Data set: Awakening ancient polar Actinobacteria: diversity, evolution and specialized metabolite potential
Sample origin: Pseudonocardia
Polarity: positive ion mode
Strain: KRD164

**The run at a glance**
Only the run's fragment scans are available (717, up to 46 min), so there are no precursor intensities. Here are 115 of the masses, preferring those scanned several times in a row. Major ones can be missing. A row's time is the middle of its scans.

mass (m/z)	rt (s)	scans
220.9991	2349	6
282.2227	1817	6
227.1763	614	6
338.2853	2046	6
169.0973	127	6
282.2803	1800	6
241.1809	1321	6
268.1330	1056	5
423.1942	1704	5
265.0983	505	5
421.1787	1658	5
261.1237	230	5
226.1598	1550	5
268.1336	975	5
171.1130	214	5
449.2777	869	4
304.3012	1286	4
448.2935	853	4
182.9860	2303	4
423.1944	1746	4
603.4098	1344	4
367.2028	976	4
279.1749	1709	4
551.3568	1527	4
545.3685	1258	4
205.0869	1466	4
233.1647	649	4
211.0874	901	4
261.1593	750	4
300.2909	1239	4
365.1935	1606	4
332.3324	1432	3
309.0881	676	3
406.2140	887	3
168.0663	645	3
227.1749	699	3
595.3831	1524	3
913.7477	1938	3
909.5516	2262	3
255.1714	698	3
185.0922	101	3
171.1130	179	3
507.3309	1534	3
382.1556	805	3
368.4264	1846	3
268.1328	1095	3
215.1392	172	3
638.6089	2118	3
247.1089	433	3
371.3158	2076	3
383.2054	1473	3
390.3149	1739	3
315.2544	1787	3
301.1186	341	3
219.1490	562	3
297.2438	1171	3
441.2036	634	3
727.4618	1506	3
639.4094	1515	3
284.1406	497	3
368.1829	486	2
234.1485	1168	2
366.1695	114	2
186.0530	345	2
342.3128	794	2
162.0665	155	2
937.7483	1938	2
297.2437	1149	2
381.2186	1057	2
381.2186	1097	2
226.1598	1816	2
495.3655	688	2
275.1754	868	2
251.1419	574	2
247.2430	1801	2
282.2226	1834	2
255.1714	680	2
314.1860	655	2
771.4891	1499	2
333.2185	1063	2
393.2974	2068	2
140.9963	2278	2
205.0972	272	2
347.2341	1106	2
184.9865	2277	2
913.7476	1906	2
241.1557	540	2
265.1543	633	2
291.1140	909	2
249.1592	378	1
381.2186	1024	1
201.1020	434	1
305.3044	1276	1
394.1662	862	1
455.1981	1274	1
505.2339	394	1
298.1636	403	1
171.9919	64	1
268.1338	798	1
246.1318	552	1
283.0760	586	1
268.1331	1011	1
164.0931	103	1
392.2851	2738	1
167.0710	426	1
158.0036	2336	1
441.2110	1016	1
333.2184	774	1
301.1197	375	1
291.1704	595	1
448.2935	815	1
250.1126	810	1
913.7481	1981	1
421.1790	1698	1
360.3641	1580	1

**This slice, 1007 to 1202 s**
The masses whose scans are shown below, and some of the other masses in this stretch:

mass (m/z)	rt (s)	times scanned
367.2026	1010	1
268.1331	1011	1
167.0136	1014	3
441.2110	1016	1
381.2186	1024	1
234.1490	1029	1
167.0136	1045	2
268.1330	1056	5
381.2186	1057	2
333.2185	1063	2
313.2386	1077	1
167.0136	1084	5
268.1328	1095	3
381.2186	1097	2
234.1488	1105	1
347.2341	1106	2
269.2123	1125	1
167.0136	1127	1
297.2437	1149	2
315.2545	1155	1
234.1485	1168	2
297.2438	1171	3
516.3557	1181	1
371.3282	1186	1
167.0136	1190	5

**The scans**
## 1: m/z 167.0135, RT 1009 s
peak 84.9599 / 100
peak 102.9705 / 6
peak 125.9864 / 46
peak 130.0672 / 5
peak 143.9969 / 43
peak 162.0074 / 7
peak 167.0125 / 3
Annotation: Likely inorganic or metal-containing ion.

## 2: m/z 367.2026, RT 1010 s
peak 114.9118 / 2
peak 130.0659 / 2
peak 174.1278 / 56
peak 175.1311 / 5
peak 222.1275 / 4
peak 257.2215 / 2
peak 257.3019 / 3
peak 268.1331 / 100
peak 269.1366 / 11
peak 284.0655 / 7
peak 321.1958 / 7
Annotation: Tentative composition C22H27N2O3+. This scan alone may not settle the call.
Fragment ions:
  174.1278 = C12H16N+ (C10H11NO3 lost)
  222.1275 = C16H16N+ (C6H11NO3 lost)
  268.1331 = C17H18NO2+ (C5H9NO lost)
  321.1958 = C21H25N2O+ (CH2O2 lost)

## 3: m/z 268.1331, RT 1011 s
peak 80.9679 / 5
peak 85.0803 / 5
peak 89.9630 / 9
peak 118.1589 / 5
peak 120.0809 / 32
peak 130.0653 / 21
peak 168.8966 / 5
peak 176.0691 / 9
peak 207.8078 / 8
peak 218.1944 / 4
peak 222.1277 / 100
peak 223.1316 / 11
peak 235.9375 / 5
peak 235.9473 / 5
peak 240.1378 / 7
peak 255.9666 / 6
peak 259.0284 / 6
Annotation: Likely formula C17H17NO2 ([M+H]+, ion C17H18NO2+). This scan alone may not settle the call.
Fragment ions:
  120.0809 = C8H10N+ (C9H8O2 lost)
  130.0653 = C9H8N+ (C8H10O2 lost)
  222.1277 = C16H16N+ (CH2O2 lost)
  240.1378 = C16H18NO+ (CO lost)

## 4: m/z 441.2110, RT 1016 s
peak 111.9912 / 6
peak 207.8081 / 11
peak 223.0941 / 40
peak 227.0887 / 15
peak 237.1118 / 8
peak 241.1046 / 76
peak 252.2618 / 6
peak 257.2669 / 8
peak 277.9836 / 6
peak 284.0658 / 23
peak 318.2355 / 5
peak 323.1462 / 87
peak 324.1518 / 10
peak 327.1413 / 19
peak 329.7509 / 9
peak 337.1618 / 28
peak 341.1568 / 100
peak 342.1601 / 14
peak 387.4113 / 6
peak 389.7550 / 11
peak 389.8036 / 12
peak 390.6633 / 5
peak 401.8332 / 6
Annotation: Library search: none. Ranked ion formulas (unconfirmed): C20H34NaO9+ 0.20.

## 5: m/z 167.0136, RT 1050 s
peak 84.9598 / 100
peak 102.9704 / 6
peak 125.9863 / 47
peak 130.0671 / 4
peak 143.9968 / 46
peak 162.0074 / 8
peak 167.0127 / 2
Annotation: Likely inorganic or metal-containing ion.

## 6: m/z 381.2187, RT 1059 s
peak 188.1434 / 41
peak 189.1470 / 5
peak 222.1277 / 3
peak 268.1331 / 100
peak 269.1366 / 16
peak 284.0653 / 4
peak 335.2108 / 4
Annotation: Likely formula C23H28N2O3 ([M+H]+, ion C23H29N2O3+). Class: Carboxylic acids and derivatives.
Fragment ions:
  188.1434 = C13H18N+ (C10H11NO3 lost)
  268.1331 = C17H18NO2+ (C6H11NO lost)

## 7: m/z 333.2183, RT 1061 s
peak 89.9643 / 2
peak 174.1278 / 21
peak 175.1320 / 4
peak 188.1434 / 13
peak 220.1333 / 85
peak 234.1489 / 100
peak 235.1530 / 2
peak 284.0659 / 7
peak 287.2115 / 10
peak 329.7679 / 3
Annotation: Likely formula C19H28N2O3 ([M+H]+, ion C19H29N2O3+). Class: Carboxylic acids and derivatives.
Fragment ions:
  174.1278 = C12H16N+ (C7H13NO3 lost)
  188.1434 = C13H18N+ (C6H11NO3 lost)
  220.1333 = C13H18NO2+ (C6H11NO lost)
  234.1489 = C14H20NO2+ (C5H9NO lost)
  287.2115 = C18H27N2O+ (CH2O2 lost)

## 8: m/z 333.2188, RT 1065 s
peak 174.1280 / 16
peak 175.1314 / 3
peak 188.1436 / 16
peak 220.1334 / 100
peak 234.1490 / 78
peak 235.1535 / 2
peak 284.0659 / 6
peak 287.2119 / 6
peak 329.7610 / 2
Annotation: Likely formula C19H28N2O3 ([M+H]+, ion C19H29N2O3+). Class: Carboxylic acids and derivatives.
Fragment ions:
  174.1280 = C12H16N+ (C7H13NO3 lost)
  188.1436 = C13H18N+ (C6H11NO3 lost)
  220.1334 = C13H18NO2+ (C6H11NO lost)
  234.1490 = C14H20NO2+ (C5H9NO lost)
  287.2119 = C18H27N2O+ (CH2O2 lost)

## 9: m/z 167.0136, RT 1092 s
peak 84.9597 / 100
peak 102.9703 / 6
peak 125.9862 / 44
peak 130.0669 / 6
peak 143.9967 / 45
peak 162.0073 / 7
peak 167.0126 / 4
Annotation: Likely inorganic or metal-containing ion.

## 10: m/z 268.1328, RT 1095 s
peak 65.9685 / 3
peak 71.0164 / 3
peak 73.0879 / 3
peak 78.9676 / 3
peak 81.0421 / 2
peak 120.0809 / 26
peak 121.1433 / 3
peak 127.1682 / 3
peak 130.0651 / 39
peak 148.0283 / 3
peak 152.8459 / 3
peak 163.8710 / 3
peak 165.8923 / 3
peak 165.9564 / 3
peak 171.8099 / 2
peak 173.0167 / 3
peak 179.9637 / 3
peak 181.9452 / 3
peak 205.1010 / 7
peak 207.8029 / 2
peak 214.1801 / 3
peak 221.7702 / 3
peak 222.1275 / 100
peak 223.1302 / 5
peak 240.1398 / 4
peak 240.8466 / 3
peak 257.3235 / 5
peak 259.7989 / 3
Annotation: Tentative composition C17H18NO2+. This scan alone may not settle the call.
Fragment ions:
  120.0809 = C8H10N+ (C9H8O2 lost)
  130.0651 = C9H8N+ (C8H10O2 lost)
  205.1010 = C16H13+ (CH5NO2 lost)
  222.1275 = C16H16N+ (CH2O2 lost)

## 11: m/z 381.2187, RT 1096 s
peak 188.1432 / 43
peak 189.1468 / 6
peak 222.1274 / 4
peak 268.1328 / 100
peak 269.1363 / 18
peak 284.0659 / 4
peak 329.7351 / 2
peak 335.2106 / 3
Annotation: Likely formula C23H28N2O3 ([M+H]+, ion C23H29N2O3+). Class: Carboxylic acids and derivatives.
Fragment ions:
  188.1432 = C13H18N+ (C10H11NO3 lost)
  268.1328 = C17H18NO2+ (C6H11NO lost)

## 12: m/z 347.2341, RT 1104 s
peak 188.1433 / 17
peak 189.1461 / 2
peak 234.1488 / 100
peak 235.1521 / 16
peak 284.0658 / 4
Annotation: Likely formula C20H30N2O3 ([M+H]+, ion C20H31N2O3+). Class: Carboxylic acids and derivatives.
Chance of each structure for C20H30N2O3 [M+H]+:
  11% CC(C)CC(NC(Cc1ccccc1)C(=O)N1CCCCC1)C(=O)O (in silico)
  89% something else
Fragment ions:
  188.1433 = C13H18N+ (C7H13NO3 lost)
  234.1488 = C14H20NO2+ (C6H11NO lost)

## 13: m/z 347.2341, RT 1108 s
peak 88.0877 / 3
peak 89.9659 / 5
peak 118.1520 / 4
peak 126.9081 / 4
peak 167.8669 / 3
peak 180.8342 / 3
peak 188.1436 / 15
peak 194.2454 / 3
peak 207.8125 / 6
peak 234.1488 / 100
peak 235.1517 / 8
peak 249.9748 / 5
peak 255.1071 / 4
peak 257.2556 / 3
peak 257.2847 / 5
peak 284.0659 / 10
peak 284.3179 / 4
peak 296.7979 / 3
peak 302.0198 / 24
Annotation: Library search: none. Ranked ion formulas (unconfirmed): C20H31N2O3+ 0.10.

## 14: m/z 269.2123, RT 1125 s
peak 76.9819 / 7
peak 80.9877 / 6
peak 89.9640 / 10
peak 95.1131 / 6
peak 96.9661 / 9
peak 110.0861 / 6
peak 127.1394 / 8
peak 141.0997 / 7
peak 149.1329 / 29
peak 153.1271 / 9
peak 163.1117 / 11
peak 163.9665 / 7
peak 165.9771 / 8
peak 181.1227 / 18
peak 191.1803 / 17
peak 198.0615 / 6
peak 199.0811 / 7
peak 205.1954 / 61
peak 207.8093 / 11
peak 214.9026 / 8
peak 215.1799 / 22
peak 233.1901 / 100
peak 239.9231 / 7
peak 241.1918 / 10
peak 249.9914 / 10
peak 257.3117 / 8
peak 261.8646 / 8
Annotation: The ion is C16H29O3+.
Fragment ions:
  149.1329 = C11H17+ (C5H12O3 lost)
  153.1271 = C10H17O+ (C6H12O2 lost)
  181.1227 = C11H17O2+ (C5H12O lost)
  191.1803 = C14H23+ (C2H6O3 lost)
  205.1954 = C15H25+ (CH2O2 + H2O lost)
  215.1799 = C16H23+ (3 H2O lost)
  233.1901 = C16H25O+ (2 H2O lost)

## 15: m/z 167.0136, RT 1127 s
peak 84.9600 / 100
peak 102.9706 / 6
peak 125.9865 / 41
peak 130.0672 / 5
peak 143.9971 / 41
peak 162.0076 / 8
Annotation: Likely inorganic or metal-containing ion.

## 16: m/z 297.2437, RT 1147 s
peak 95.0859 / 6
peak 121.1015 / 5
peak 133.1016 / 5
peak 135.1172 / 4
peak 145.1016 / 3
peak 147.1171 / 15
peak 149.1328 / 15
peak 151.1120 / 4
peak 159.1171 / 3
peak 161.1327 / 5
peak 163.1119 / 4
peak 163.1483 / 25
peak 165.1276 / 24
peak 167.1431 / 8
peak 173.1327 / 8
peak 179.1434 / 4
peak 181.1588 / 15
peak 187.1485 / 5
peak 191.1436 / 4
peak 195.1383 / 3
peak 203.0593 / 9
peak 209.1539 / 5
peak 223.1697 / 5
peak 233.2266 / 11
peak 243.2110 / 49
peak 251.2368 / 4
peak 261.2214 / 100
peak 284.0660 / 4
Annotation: The ion is C18H33O3+.
Fragment ions:
  95.0859 = C7H11+
  121.1015 = C9H13+ (C9H20O3 lost)
  133.1016 = C10H13+
  147.1171 = C11H15+
  149.1328 = C11H17+ (C7H16O3 lost)
  161.1327 = C12H17+
  163.1119 = C11H15O+
  163.1483 = C12H19+ (C6H14O3 lost)
  165.1276 = C11H17O+ (C7H16O2 lost)
  167.1431 = C11H19O+ (C7H14O2 lost)
  181.1588 = C12H21O+ (C6H12O2 lost)
  209.1539 = C13H21O2+ (C5H12O lost)
  223.1697 = C14H23O2+ (C4H10O lost)
  233.2266 = C17H29+ (CH2O2 + H2O lost)
  243.2110 = C18H27+ (3 H2O lost)
  251.2368 = C17H31O+ (CH2O2 lost)
  261.2214 = C18H29O+ (2 H2O lost)

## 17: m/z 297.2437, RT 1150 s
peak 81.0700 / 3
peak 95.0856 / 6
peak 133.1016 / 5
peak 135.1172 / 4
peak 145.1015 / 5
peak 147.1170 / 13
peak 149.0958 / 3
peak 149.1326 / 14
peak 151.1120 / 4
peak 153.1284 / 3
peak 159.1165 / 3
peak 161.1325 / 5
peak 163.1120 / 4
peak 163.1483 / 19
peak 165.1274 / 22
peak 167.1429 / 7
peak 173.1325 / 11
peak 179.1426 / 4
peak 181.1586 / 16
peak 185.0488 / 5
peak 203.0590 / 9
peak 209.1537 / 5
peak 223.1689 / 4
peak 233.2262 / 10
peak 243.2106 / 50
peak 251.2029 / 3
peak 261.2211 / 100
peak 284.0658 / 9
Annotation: Likely formula C18H32O3 ([M+H]+, ion C18H33O3+).
Fragment ions:
  95.0856 = C7H11+
  133.1016 = C10H13+
  145.1015 = C11H13+
  147.1170 = C11H15+
  149.1326 = C11H17+ (C7H16O3 lost)
  161.1325 = C12H17+
  163.1483 = C12H19+ (C6H14O3 lost)
  165.1274 = C11H17O+ (C7H16O2 lost)
  167.1429 = C11H19O+ (C7H14O2 lost)
  181.1586 = C12H21O+ (C6H12O2 lost)
  209.1537 = C13H21O2+ (C5H12O lost)
  233.2262 = C17H29+ (CH2O2 + H2O lost)
  243.2106 = C18H27+ (3 H2O lost)
  261.2211 = C18H29O+ (2 H2O lost)

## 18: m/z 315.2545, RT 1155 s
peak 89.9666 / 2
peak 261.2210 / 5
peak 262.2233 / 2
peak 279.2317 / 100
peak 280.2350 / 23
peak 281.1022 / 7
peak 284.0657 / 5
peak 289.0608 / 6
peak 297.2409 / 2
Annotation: Likely formula C18H34O4 ([M+H]+, ion C18H35O4+).
Fragment ions:
  261.2210 = C18H29O+ (3 H2O lost)
  279.2317 = C18H31O2+ (2 H2O lost)

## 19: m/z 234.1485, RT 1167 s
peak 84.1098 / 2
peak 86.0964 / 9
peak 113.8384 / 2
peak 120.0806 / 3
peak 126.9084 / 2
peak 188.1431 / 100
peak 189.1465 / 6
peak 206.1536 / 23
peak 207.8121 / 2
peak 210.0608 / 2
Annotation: The ion is C14H20NO2+.
Fragment ions:
  86.0964 = C5H12N+ (C9H8O2 lost)
  188.1431 = C13H18N+ (CH2O2 lost)
  206.1536 = C13H20NO+ (CO lost)

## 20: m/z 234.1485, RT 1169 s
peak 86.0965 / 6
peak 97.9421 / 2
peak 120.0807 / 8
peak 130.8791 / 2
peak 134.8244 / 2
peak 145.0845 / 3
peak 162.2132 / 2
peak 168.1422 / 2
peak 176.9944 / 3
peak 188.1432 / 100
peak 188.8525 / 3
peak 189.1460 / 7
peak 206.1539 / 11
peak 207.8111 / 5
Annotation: The ion is C14H20NO2+.
Fragment ions:
  86.0965 = C5H12N+ (C9H8O2 lost)
  120.0807 = C8H10N+ (C6H10O2 lost)
  188.1432 = C13H18N+ (CH2O2 lost)
  206.1539 = C13H20NO+ (CO lost)

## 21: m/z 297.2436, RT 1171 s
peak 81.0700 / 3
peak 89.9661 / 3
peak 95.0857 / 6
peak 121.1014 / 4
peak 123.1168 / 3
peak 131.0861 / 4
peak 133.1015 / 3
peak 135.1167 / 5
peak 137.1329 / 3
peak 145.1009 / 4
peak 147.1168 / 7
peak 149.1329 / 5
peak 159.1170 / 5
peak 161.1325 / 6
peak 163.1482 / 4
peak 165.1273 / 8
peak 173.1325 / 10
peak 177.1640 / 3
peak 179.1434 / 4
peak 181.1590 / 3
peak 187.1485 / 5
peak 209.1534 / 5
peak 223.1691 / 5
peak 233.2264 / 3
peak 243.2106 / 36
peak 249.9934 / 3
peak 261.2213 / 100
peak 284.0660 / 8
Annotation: The ion is C18H33O3+.
Fragment ions:
  95.0857 = C7H11+
  135.1167 = C10H15+ (C8H18O3 lost)
  147.1168 = C11H15+
  149.1329 = C11H17+ (C7H16O3 lost)
  159.1170 = C12H15+
  161.1325 = C12H17+
  165.1273 = C11H17O+ (C7H16O2 lost)
  209.1534 = C13H21O2+ (C5H12O lost)
  223.1691 = C14H23O2+ (C4H10O lost)
  243.2106 = C18H27+ (3 H2O lost)
  261.2213 = C18H29O+ (2 H2O lost)

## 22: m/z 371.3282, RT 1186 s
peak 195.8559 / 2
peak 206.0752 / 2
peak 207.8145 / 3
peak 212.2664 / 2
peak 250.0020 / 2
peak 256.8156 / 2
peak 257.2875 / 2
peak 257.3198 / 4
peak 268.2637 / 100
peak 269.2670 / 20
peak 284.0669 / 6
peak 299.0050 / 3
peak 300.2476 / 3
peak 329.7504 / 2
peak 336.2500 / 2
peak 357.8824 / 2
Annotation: Tentative composition C21H43N2O3+. This scan alone may not settle the call.
Fragment ions:
  268.2637 = C17H34NO+ (C4H9NO2 lost)

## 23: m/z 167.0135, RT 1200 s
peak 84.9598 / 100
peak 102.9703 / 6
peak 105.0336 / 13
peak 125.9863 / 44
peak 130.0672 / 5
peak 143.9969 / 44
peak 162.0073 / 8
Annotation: Likely inorganic or metal-containing ion.

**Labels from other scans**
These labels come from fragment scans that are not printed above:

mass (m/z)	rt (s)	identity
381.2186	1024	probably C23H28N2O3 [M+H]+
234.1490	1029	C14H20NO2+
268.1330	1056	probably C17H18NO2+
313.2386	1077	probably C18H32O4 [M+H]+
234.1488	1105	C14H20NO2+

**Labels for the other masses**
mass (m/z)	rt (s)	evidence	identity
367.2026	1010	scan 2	tentatively C22H27N2O3+
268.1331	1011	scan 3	probably C17H17NO2 [M+H]+
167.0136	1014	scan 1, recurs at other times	probably an inorganic or metal-containing ion (perhaps background, or a peak's tail)
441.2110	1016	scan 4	not assigned
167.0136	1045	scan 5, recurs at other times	probably an inorganic or metal-containing ion (perhaps background, or a peak's tail)
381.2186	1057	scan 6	probably C23H28N2O3 [M+H]+
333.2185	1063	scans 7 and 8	probably C19H28N2O3 [M+H]+
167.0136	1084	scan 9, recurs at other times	probably an inorganic or metal-containing ion (perhaps background, or a peak's tail)
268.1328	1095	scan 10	tentatively C17H18NO2+
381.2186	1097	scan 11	probably C23H28N2O3 [M+H]+
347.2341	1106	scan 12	probably C20H30N2O3 [M+H]+
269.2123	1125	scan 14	C16H29O3+
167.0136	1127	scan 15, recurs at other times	probably an inorganic or metal-containing ion (perhaps background, or a peak's tail)
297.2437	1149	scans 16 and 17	probably C18H32O3 [M+H]+
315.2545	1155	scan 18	probably C18H34O4 [M+H]+
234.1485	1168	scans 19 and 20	C14H20NO2+
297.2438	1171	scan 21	C18H33O3+
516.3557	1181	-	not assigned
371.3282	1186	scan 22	tentatively C21H43N2O3+
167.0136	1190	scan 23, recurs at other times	probably an inorganic or metal-containing ion (perhaps background, or a peak's tail)